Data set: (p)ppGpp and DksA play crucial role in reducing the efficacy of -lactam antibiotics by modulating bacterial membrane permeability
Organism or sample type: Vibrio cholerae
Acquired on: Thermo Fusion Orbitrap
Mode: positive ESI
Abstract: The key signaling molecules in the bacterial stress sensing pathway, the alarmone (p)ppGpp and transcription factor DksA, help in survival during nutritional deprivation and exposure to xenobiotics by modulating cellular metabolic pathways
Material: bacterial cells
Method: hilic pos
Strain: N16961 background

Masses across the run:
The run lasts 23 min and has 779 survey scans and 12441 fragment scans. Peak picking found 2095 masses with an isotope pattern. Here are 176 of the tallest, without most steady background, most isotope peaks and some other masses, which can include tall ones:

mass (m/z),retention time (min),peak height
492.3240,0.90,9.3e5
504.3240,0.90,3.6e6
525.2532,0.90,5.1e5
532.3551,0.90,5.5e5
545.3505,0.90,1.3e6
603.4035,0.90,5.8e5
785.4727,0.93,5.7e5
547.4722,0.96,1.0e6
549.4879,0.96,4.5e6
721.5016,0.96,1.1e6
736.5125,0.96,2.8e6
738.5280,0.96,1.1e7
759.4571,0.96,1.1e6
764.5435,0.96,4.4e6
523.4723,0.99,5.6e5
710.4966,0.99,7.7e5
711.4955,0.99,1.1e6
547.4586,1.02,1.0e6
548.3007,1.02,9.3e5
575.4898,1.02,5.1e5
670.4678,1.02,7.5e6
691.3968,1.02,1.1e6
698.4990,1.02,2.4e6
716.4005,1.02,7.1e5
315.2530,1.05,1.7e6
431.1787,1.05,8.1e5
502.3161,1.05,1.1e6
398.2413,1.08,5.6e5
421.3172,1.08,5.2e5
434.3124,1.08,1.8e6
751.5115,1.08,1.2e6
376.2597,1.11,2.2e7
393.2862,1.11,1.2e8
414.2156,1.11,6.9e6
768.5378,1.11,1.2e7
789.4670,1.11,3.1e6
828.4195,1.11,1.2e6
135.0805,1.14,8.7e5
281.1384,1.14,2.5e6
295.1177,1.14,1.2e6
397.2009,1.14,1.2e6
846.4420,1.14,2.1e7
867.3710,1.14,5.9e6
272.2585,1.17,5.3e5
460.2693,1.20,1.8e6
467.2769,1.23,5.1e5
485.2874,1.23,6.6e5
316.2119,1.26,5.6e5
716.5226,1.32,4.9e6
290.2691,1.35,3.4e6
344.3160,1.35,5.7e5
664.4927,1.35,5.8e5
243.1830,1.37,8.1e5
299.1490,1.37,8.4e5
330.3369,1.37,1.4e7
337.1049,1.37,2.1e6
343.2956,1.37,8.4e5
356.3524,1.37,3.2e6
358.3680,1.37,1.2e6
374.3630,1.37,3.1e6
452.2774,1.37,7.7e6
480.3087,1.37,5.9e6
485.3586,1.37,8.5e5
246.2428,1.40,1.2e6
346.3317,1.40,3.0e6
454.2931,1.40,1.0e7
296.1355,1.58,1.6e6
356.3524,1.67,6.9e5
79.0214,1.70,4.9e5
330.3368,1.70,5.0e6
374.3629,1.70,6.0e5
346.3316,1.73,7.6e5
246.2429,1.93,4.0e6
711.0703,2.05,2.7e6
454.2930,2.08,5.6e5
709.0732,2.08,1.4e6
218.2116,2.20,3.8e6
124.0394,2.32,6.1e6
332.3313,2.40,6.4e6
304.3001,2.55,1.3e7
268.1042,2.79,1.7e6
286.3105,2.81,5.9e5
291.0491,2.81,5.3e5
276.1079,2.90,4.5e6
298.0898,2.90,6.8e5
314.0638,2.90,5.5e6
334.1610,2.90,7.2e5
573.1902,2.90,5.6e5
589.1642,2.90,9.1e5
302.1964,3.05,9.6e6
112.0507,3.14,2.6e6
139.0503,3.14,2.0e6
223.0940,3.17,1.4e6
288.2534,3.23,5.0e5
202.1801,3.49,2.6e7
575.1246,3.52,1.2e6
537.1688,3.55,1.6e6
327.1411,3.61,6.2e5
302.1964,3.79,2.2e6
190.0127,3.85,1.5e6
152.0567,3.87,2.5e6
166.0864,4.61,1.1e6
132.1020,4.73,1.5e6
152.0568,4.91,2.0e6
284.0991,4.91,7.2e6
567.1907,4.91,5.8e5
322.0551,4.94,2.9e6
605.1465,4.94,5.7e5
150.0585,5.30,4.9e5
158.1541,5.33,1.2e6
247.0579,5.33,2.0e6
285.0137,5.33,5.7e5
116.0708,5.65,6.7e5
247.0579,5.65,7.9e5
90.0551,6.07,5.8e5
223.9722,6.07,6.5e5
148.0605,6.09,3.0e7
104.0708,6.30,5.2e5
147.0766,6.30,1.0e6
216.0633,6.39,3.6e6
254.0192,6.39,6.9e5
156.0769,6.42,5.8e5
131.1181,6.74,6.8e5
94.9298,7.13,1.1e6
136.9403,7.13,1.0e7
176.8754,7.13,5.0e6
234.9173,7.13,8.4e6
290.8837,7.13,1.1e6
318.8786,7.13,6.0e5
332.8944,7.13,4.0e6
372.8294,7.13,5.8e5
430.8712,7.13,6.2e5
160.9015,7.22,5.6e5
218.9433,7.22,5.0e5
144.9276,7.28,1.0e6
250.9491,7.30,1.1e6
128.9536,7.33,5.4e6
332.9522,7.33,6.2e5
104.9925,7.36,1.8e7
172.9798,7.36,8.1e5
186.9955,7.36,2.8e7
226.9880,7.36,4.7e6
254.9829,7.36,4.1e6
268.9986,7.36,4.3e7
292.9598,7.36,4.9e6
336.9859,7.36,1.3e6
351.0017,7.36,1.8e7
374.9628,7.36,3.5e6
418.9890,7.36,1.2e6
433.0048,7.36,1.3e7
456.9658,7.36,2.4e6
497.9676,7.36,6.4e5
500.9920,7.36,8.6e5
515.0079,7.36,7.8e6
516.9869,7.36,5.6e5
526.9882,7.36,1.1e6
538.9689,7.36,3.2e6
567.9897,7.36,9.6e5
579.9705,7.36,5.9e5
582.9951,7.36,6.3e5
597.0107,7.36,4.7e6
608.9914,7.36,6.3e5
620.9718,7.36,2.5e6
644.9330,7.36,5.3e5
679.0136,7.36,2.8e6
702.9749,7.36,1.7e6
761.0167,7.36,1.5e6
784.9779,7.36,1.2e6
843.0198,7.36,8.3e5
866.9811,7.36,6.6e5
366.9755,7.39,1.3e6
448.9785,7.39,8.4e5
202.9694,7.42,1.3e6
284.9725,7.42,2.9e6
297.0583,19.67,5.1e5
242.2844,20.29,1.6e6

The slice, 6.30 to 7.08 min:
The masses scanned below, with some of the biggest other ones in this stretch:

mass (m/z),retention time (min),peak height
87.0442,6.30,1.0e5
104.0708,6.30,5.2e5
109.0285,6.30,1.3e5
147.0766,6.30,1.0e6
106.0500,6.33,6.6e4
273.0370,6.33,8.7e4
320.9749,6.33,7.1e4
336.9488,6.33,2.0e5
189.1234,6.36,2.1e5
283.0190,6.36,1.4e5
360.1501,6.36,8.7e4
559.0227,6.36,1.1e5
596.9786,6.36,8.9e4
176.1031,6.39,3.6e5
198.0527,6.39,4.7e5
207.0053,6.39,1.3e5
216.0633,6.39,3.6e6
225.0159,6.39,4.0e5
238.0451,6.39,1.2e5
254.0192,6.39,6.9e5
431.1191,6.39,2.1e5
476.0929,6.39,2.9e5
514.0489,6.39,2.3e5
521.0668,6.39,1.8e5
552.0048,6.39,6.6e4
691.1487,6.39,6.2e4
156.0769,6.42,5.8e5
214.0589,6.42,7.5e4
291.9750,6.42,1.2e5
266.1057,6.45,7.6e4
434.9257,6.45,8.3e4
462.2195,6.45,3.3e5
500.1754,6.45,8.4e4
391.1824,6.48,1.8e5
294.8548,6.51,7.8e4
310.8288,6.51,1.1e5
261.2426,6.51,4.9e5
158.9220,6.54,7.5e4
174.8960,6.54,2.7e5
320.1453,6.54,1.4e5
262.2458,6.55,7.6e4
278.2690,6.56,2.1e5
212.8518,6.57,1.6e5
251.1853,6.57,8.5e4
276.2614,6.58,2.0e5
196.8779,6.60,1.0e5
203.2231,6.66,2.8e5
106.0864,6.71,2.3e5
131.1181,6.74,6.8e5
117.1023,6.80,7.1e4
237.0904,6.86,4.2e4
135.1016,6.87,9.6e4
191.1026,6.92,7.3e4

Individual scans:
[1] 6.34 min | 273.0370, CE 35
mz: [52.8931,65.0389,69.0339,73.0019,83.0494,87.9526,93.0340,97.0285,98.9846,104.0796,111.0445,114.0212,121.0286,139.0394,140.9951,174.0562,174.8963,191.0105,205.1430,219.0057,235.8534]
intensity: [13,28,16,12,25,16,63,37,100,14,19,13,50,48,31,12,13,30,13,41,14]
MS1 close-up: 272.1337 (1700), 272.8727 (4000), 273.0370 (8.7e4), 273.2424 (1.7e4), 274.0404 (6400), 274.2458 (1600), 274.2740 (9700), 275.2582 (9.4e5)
Likely formula C7H13O9P ([M+H]+, ion C7H14O9P+). (p = 0.90).
Chance of each structure:
- 0.07 C=C(C(=O)O)C(O)C(O)C(O)COP(=O)(O)O as [M+H]+ (in silico)
- 0.03 Sedoheptulose 7-phosphate, O=C(CO)C(O)C(O)C(O)C(O)COP(=O)(O)O as [M+H-H2O]+
- 0.90 other
Peak assignments:
- 65.0389: C5H5+
- 69.0339: C4H5O+
- 83.0494: C5H7O+ (C2H7O8P lost)
- 93.0340: C6H5O+
- 97.0285: C5H5O2+
- 98.9846: H4O4P+ (C7H10O5 lost)
- 111.0445: C6H7O2+
- 121.0286: C7H5O2+
- 139.0394: C7H7O3+
- 140.9951: C2H6O5P+ (C5H8O4 lost)
- 191.0105: C6H8O5P+
- 219.0057: C7H8O6P+ (3 H2O lost)

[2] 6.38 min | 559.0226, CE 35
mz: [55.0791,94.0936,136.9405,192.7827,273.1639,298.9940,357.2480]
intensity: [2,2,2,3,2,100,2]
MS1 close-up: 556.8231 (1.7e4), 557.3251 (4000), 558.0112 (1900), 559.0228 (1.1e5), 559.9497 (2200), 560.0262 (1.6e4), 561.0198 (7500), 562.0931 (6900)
The ion is C12H26KO18P2+. Another ion of the same compound would help confirm this. (p = 0.97)

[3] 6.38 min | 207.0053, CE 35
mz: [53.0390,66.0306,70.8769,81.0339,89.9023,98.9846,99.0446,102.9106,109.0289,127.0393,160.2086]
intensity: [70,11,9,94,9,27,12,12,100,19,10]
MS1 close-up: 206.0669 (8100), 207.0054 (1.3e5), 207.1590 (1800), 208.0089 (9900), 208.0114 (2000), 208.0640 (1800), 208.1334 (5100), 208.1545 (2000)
The ion is C6H8O6P+. (p = 1.00).
Peak assignments:
- 53.0390: C4H5+ (C2H3O6P lost)
- 81.0339: C5H5O+ (CH3O5P lost)
- 98.9846: H4O4P+ (C6H4O2 lost)
- 99.0446: C5H7O2+ (CHO4P lost)
- 109.0289: C6H5O2+ (H3PO4 lost)
- 127.0393: C6H7O3+ (HPO3 lost)

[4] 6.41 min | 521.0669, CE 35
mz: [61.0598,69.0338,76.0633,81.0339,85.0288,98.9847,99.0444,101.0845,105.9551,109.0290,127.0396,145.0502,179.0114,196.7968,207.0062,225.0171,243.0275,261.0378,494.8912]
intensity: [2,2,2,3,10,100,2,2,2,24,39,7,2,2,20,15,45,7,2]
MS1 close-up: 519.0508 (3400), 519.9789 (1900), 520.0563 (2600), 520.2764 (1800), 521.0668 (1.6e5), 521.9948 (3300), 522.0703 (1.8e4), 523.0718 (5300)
The ion is C12H27O18P2+. (p = 0.99). Likely class: Organooxygen compounds.
Peak assignments:
- 85.0288: C4H5O2+
- 98.9847: H4O4P+
- 109.0290: C6H5O2+
- 127.0396: C6H7O3+
- 145.0502: C6H9O4+
- 207.0062: C6H8O6P+
- 225.0171: C6H10O7P+
- 243.0275: C6H12O8P+
- 261.0378: C6H14O9P+

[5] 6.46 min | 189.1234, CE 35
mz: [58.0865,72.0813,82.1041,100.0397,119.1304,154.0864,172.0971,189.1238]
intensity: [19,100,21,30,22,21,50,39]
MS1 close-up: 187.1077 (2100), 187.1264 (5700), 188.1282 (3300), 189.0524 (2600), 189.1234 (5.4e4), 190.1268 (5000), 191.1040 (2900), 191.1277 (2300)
[M+H]+ of C8H16N2O3; best candidate, uncertain: Succinate acylated putrescine, NCCCCNC(=O)CCC(=O)O. (p = 0.54). Likely class: Fatty Acyls.
Chance of each structure for C8H16N2O3 [M+H]+:
- 0.54 Succinate acylated putrescine, NCCCCNC(=O)CCC(=O)O
- 0.46 other
Peak assignments:
- 72.0813: C4H10N+ (C4H7NO3 lost)
- 100.0397: C4H6NO2+ (C4H11NO lost)
- 154.0864: C8H12NO2+ (H2O + NH3 lost)
- 172.0971: C8H14NO3+ (NH3 lost)
- 189.1238: C8H17N2O3+ precursor

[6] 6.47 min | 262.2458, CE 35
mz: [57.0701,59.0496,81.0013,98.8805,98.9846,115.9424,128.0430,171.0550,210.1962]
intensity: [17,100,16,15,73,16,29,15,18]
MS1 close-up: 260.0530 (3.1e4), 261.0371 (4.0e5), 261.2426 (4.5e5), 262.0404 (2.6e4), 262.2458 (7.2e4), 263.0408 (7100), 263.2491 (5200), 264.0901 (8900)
The ion is C15H33O3+. What was isolated is the M+1 isotope of that ion.

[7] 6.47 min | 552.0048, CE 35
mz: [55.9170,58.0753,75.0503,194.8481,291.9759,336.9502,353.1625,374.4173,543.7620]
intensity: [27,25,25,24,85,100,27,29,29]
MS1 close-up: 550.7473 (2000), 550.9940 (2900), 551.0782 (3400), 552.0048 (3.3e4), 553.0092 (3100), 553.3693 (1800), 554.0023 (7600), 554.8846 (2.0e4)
Likely inorganic or metal-containing ion. (p = 0.65)

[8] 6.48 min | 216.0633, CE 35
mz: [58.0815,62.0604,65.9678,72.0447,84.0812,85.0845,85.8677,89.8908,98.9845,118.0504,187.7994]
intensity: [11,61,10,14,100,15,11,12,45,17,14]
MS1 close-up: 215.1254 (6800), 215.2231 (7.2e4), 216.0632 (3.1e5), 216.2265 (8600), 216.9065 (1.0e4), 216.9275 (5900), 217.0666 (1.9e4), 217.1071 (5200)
[M+H]+ of C5H14NO6P; best candidate, uncertain: glycerol-3-phosphoethanolamine, NCCOP(=O)(O)OCC(O)CO. (p = 0.62). Likely class: Glycerophospholipids. A better scan would help confirm this.
Chance of each structure for C5H14NO6P [M+H]+:
- 0.62 glycerol-3-phosphoethanolamine, NCCOP(=O)(O)OCC(O)CO
- 0.38 other
Peak assignments:
- 62.0604: C2H8NO+ (C3H7O5P lost)
- 72.0447: C3H6NO+
- 84.0812: C5H10N+
- 98.9845: H4O4P+ (C5H11NO2 lost)
- 118.0504: C4H8NO3+

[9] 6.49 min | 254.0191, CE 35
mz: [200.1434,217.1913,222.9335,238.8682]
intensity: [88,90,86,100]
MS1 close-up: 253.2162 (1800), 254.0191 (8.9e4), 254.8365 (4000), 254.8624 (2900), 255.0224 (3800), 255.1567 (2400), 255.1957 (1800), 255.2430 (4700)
Elutes with scan 8, and the two masses fit one molecule, C5H14NO6P, as [M+H]+ there and [M+K]+ here. So this ion is probably C5H14KNO6P+.

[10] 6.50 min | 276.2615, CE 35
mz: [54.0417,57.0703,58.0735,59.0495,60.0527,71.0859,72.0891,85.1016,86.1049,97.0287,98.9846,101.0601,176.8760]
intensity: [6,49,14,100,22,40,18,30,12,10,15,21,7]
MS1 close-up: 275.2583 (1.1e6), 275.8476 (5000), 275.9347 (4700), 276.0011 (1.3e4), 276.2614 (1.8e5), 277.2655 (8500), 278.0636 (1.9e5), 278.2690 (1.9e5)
Likely formula C16H34O3 ([M+H]+, ion C16H35O3+). What was isolated is the M+1 isotope of that ion. (p = 0.92)

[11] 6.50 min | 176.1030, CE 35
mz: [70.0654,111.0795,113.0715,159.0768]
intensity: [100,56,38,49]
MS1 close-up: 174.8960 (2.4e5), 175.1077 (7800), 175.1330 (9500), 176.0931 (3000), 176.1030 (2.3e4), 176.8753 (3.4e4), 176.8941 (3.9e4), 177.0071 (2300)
[M+H]+ of C6H13N3O3; best candidate, uncertain: Citrulline, NC(=O)NCCCC(N)C(=O)O. (p = 0.61). Likely class: Carboxylic acids and derivatives.
Chance of each structure for C6H13N3O3 [M+H]+:
- 0.61 Citrulline, NC(=O)NCCCC(N)C(=O)O
- 0.39 other
Peak assignments:
- 70.0654: C4H8N+ (C2H6N2O3 lost)
- 113.0715: C5H9N2O+ (CH5NO2 lost)
- 159.0768: C6H11N2O3+ (NH3 lost)

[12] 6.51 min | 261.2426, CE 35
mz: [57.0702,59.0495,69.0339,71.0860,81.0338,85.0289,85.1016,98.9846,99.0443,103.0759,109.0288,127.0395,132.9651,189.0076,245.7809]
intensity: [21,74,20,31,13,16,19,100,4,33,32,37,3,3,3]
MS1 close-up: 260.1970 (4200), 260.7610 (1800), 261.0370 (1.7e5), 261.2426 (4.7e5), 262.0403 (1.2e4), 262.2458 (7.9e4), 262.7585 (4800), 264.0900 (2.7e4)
The ion is C15H33O3+. (p = 0.98). Likely class: Organooxygen compounds.
Peak assignments:
- 57.0702: C4H9+
- 59.0495: C3H7O+
- 69.0339: C4H5O+
- 71.0860: C5H11+ (C10H22O3 lost)
- 85.1016: C6H13+ (C9H20O3 lost)
- 103.0759: C5H11O2+ (C10H22O lost)

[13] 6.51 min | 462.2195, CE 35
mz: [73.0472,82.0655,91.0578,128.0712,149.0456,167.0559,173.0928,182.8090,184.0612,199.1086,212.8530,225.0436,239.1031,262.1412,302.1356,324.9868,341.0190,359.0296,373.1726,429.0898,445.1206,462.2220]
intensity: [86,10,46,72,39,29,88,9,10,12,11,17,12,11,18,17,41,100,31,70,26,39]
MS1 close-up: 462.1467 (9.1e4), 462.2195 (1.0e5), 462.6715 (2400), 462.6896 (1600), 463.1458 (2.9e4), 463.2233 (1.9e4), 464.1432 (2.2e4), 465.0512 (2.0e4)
Likely siloxane background ion. (p = 0.95)

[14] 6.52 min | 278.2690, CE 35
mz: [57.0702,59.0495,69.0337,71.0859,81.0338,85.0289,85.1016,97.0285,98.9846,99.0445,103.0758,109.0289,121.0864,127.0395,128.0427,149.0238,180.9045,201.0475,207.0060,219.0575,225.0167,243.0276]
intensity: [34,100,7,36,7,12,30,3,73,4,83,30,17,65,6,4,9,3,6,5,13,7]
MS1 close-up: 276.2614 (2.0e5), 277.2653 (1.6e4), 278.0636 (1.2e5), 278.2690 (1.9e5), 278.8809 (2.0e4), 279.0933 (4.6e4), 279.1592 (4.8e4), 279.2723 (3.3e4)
[M+NH4]+ of C15H32O3; a weak lead is 1-[2-(2-methoxyethoxy)ethoxy]decane, CCCCCCCCCCOCCOCCOC or something close to it. (p = 0.63).
Peak assignments:
- 57.0702: C4H9+
- 59.0495: C3H7O+
- 69.0337: C4H5O+
- 71.0859: C5H11+
- 85.1016: C6H13+
- 103.0758: C5H11O2+
- 121.0864: C5H13O3+ (C10H23N lost)

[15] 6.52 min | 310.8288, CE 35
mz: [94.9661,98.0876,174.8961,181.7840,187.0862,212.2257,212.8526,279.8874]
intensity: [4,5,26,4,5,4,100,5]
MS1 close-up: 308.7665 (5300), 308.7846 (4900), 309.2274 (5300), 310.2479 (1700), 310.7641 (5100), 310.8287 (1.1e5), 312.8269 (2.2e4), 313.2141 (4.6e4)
Likely inorganic or metal-containing ion. (p = 0.65)

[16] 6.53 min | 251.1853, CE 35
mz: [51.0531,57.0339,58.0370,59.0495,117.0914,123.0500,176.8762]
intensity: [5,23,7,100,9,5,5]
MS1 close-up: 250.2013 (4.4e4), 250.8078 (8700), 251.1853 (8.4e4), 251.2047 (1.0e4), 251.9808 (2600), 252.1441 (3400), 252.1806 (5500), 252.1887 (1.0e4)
[M+H]+ of C12H26O5; best candidate, uncertain: Tetrapropylene glycol, CC(O)COC(C)COC(C)COC(C)CO. (p = 0.53). Likely class: Organooxygen compounds.
Chance of each structure for C12H26O5 [M+H]+:
- 0.53 Tetrapropylene glycol, CC(O)COC(C)COC(C)COC(C)CO
- 0.06 CC(O)COC(C)COCC(C)OCC(C)O
- 0.05 1-[2-[2-(2-hydroxypropoxy)propoxy]propoxy]propan-2-ol, CC(O)COCC(C)OCC(C)OCC(C)O
- 0.05 CC(O)COCC(C)OC(C)COCC(C)O
- 0.05 3-[3-[3-(3-hydroxypropoxy)propoxy]propoxy]propan-1-ol, OCCCOCCCOCCCOCCCO
- 0.26 other
Peak assignments:
- 57.0339: C3H5O+
- 59.0495: C3H7O+ (C9H20O4 lost)
- 117.0914: C6H13O2+ (C6H14O3 lost)

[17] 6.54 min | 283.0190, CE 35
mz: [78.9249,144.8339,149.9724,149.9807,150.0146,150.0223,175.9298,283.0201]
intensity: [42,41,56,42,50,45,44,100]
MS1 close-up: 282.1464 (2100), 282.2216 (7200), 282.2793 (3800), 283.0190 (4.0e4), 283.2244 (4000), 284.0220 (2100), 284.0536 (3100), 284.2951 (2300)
The ion is C6H13NaO9P+. Another ion of the same compound would help confirm this.

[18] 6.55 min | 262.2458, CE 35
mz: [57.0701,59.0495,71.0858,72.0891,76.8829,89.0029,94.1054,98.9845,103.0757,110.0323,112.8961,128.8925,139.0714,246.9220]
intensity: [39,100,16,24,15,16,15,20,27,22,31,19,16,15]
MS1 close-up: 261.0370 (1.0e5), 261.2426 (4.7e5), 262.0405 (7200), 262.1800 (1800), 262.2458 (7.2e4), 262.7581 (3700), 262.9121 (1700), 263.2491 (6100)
The ion is C15H33O3+. What was isolated is the M+1 isotope of that ion.

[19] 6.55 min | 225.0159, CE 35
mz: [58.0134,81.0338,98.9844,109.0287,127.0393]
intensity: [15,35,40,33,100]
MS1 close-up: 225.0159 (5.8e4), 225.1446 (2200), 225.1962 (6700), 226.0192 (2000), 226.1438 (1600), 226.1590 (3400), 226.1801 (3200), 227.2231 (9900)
Likely formula C6H9O7P ([M+H]+, ion C6H10O7P+). (p = 0.75).
Chance of each structure:
- 0.15 O=C1C=CC(C(O)COP(=O)(O)O)O1 as [M+H]+
- 0.05 O=CC1C(=O)OCC1COP(=O)(O)O as [M+H]+
- 0.04 Glucose 6-phosphate, O=CC(O)C(O)C(O)C(O)COP(=O)(O)O as [M+H-2H2O]+
- 0.76 other
Peak assignments:
- 81.0338: C5H5O+ (CH5O6P lost)
- 98.9844: H4O4P+ (C6H6O3 lost)
- 109.0287: C6H5O2+
- 127.0393: C6H7O3+ (H3PO4 lost)

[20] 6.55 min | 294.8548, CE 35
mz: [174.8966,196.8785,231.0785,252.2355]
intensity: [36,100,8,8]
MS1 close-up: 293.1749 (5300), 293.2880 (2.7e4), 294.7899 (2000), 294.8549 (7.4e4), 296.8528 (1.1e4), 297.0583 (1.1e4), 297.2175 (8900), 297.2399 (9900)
Likely inorganic or metal-containing ion. A better scan would help confirm this. (p = 0.78)

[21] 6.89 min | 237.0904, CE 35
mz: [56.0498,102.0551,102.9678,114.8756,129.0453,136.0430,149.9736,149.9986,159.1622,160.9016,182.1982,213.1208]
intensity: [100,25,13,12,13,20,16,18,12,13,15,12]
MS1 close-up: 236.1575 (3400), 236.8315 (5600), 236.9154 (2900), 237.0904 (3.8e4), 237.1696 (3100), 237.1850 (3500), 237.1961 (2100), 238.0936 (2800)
Likely formula C8H16N2O4S ([M+H]+, ion C8H17N2O4S+). (p = 0.89). Likely class: Carboxylic acids and derivatives. A better scan would help confirm this.
Chance of each structure for C8H16N2O4S [M+H]+:
- 0.42 homolanthionine, NC(CCSCCC(N)C(=O)O)C(=O)O
- 0.58 other
Peak assignments:
- 56.0498: C3H6N+ (C5H11NO4S lost)
- 102.0551: C4H8NO2+ (C4H9NO2S lost)
- 129.0453: C8H5N2+
- 136.0430: C4H10NO2S+ (C4H7NO2 lost)

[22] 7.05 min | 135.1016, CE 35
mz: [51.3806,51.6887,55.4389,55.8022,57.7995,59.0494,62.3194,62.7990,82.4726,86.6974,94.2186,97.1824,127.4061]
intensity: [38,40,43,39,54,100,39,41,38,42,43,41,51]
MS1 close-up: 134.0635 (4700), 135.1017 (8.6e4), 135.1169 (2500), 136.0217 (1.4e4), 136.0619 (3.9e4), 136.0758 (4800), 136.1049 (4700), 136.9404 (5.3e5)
The ion is C6H15O3+. A better scan would help confirm this. Much of the strong signal is not assigned to this ion.

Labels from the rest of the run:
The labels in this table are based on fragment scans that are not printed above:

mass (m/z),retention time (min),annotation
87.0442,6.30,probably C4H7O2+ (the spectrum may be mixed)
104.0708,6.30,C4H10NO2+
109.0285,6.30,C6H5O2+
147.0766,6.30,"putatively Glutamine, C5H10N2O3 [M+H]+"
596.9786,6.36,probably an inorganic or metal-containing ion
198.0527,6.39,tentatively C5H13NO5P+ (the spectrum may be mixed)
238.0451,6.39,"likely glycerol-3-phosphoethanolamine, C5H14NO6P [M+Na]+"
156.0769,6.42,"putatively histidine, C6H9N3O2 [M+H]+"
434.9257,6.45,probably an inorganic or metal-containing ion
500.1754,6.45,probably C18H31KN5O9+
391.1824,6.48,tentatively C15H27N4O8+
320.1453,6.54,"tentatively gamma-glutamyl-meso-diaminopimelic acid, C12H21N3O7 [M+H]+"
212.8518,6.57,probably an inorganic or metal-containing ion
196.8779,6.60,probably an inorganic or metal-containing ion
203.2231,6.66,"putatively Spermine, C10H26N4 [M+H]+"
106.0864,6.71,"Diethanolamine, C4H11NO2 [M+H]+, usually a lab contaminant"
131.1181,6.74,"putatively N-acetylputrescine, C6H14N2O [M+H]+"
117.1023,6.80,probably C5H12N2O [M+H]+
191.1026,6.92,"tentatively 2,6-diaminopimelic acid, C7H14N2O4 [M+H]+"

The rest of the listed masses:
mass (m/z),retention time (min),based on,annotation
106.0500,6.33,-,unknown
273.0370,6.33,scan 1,probably C7H13O9P [M+H]+
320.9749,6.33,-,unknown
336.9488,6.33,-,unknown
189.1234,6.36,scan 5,"tentatively Succinate acylated putrescine, C8H16N2O3 [M+H]+"
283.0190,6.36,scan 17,probably C6H13NaO9P+
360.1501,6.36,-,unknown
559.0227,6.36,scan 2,probably C12H26KO18P2+
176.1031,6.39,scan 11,"tentatively Citrulline, C6H13N3O3 [M+H]+"
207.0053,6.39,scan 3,C6H8O6P+
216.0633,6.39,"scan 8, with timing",probably [M+H]+ of the molecule that gives 238.0451 (likely glycerol-3-phosphoethanolamine)
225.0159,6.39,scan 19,probably C6H9O7P [M+H]+
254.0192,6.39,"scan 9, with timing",probably [M+K]+ of the molecule that gives 238.0451 (likely glycerol-3-phosphoethanolamine)
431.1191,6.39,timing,probably [2M+H]+ of the molecule that gives 238.0451 (likely glycerol-3-phosphoethanolamine)
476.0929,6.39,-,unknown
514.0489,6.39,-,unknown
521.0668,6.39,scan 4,C12H27O18P2+
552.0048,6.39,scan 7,probably an inorganic or metal-containing ion
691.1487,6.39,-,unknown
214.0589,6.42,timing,probably [M+K]+ of the molecule that gives 176.1031 (tentatively Citrulline)
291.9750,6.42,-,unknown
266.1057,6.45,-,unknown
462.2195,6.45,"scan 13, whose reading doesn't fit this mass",unknown
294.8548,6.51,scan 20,probably an inorganic or metal-containing ion
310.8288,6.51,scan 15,probably an inorganic or metal-containing ion
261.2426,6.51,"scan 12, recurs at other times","C15H33O3+ (perhaps background, or a peak's tail)"
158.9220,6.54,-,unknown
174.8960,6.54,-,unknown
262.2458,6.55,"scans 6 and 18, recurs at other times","perhaps an isotope peak of C15H33O3+ (perhaps background, or a peak's tail)"
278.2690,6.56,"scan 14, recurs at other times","tentatively 1-[2-(2-methoxyethoxy)ethoxy]decane or an isomer, C15H32O3 [M+NH4]+, usually a lab contaminant (perhaps background, or a peak's tail)"
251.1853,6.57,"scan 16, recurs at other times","tentatively Tetrapropylene glycol, C12H26O5 [M+H]+, usually a lab contaminant (perhaps background, or a peak's tail)"
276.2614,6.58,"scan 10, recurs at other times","perhaps an isotope peak of C16H35O3+ (perhaps background, or a peak's tail)"
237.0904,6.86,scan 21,probably C8H16N2O4S [M+H]+
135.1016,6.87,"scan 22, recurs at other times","probably C6H15O3+ (the spectrum may be mixed) (perhaps background, or a peak's tail)"

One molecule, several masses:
- At 6.39 min, 4 masses probably come from one molecule, likely glycerol-3-phosphoethanolamine (C5H14NO6P): 238.0451 [M+Na]+, 216.0633 [M+H]+, 254.0192 [M+K]+ and 431.1191 [2M+H]+.
- At 6.39 min, 2 masses probably come from one molecule, tentatively Citrulline (C6H13N3O3): 176.1031 [M+H]+ and 214.0589 [M+K]+.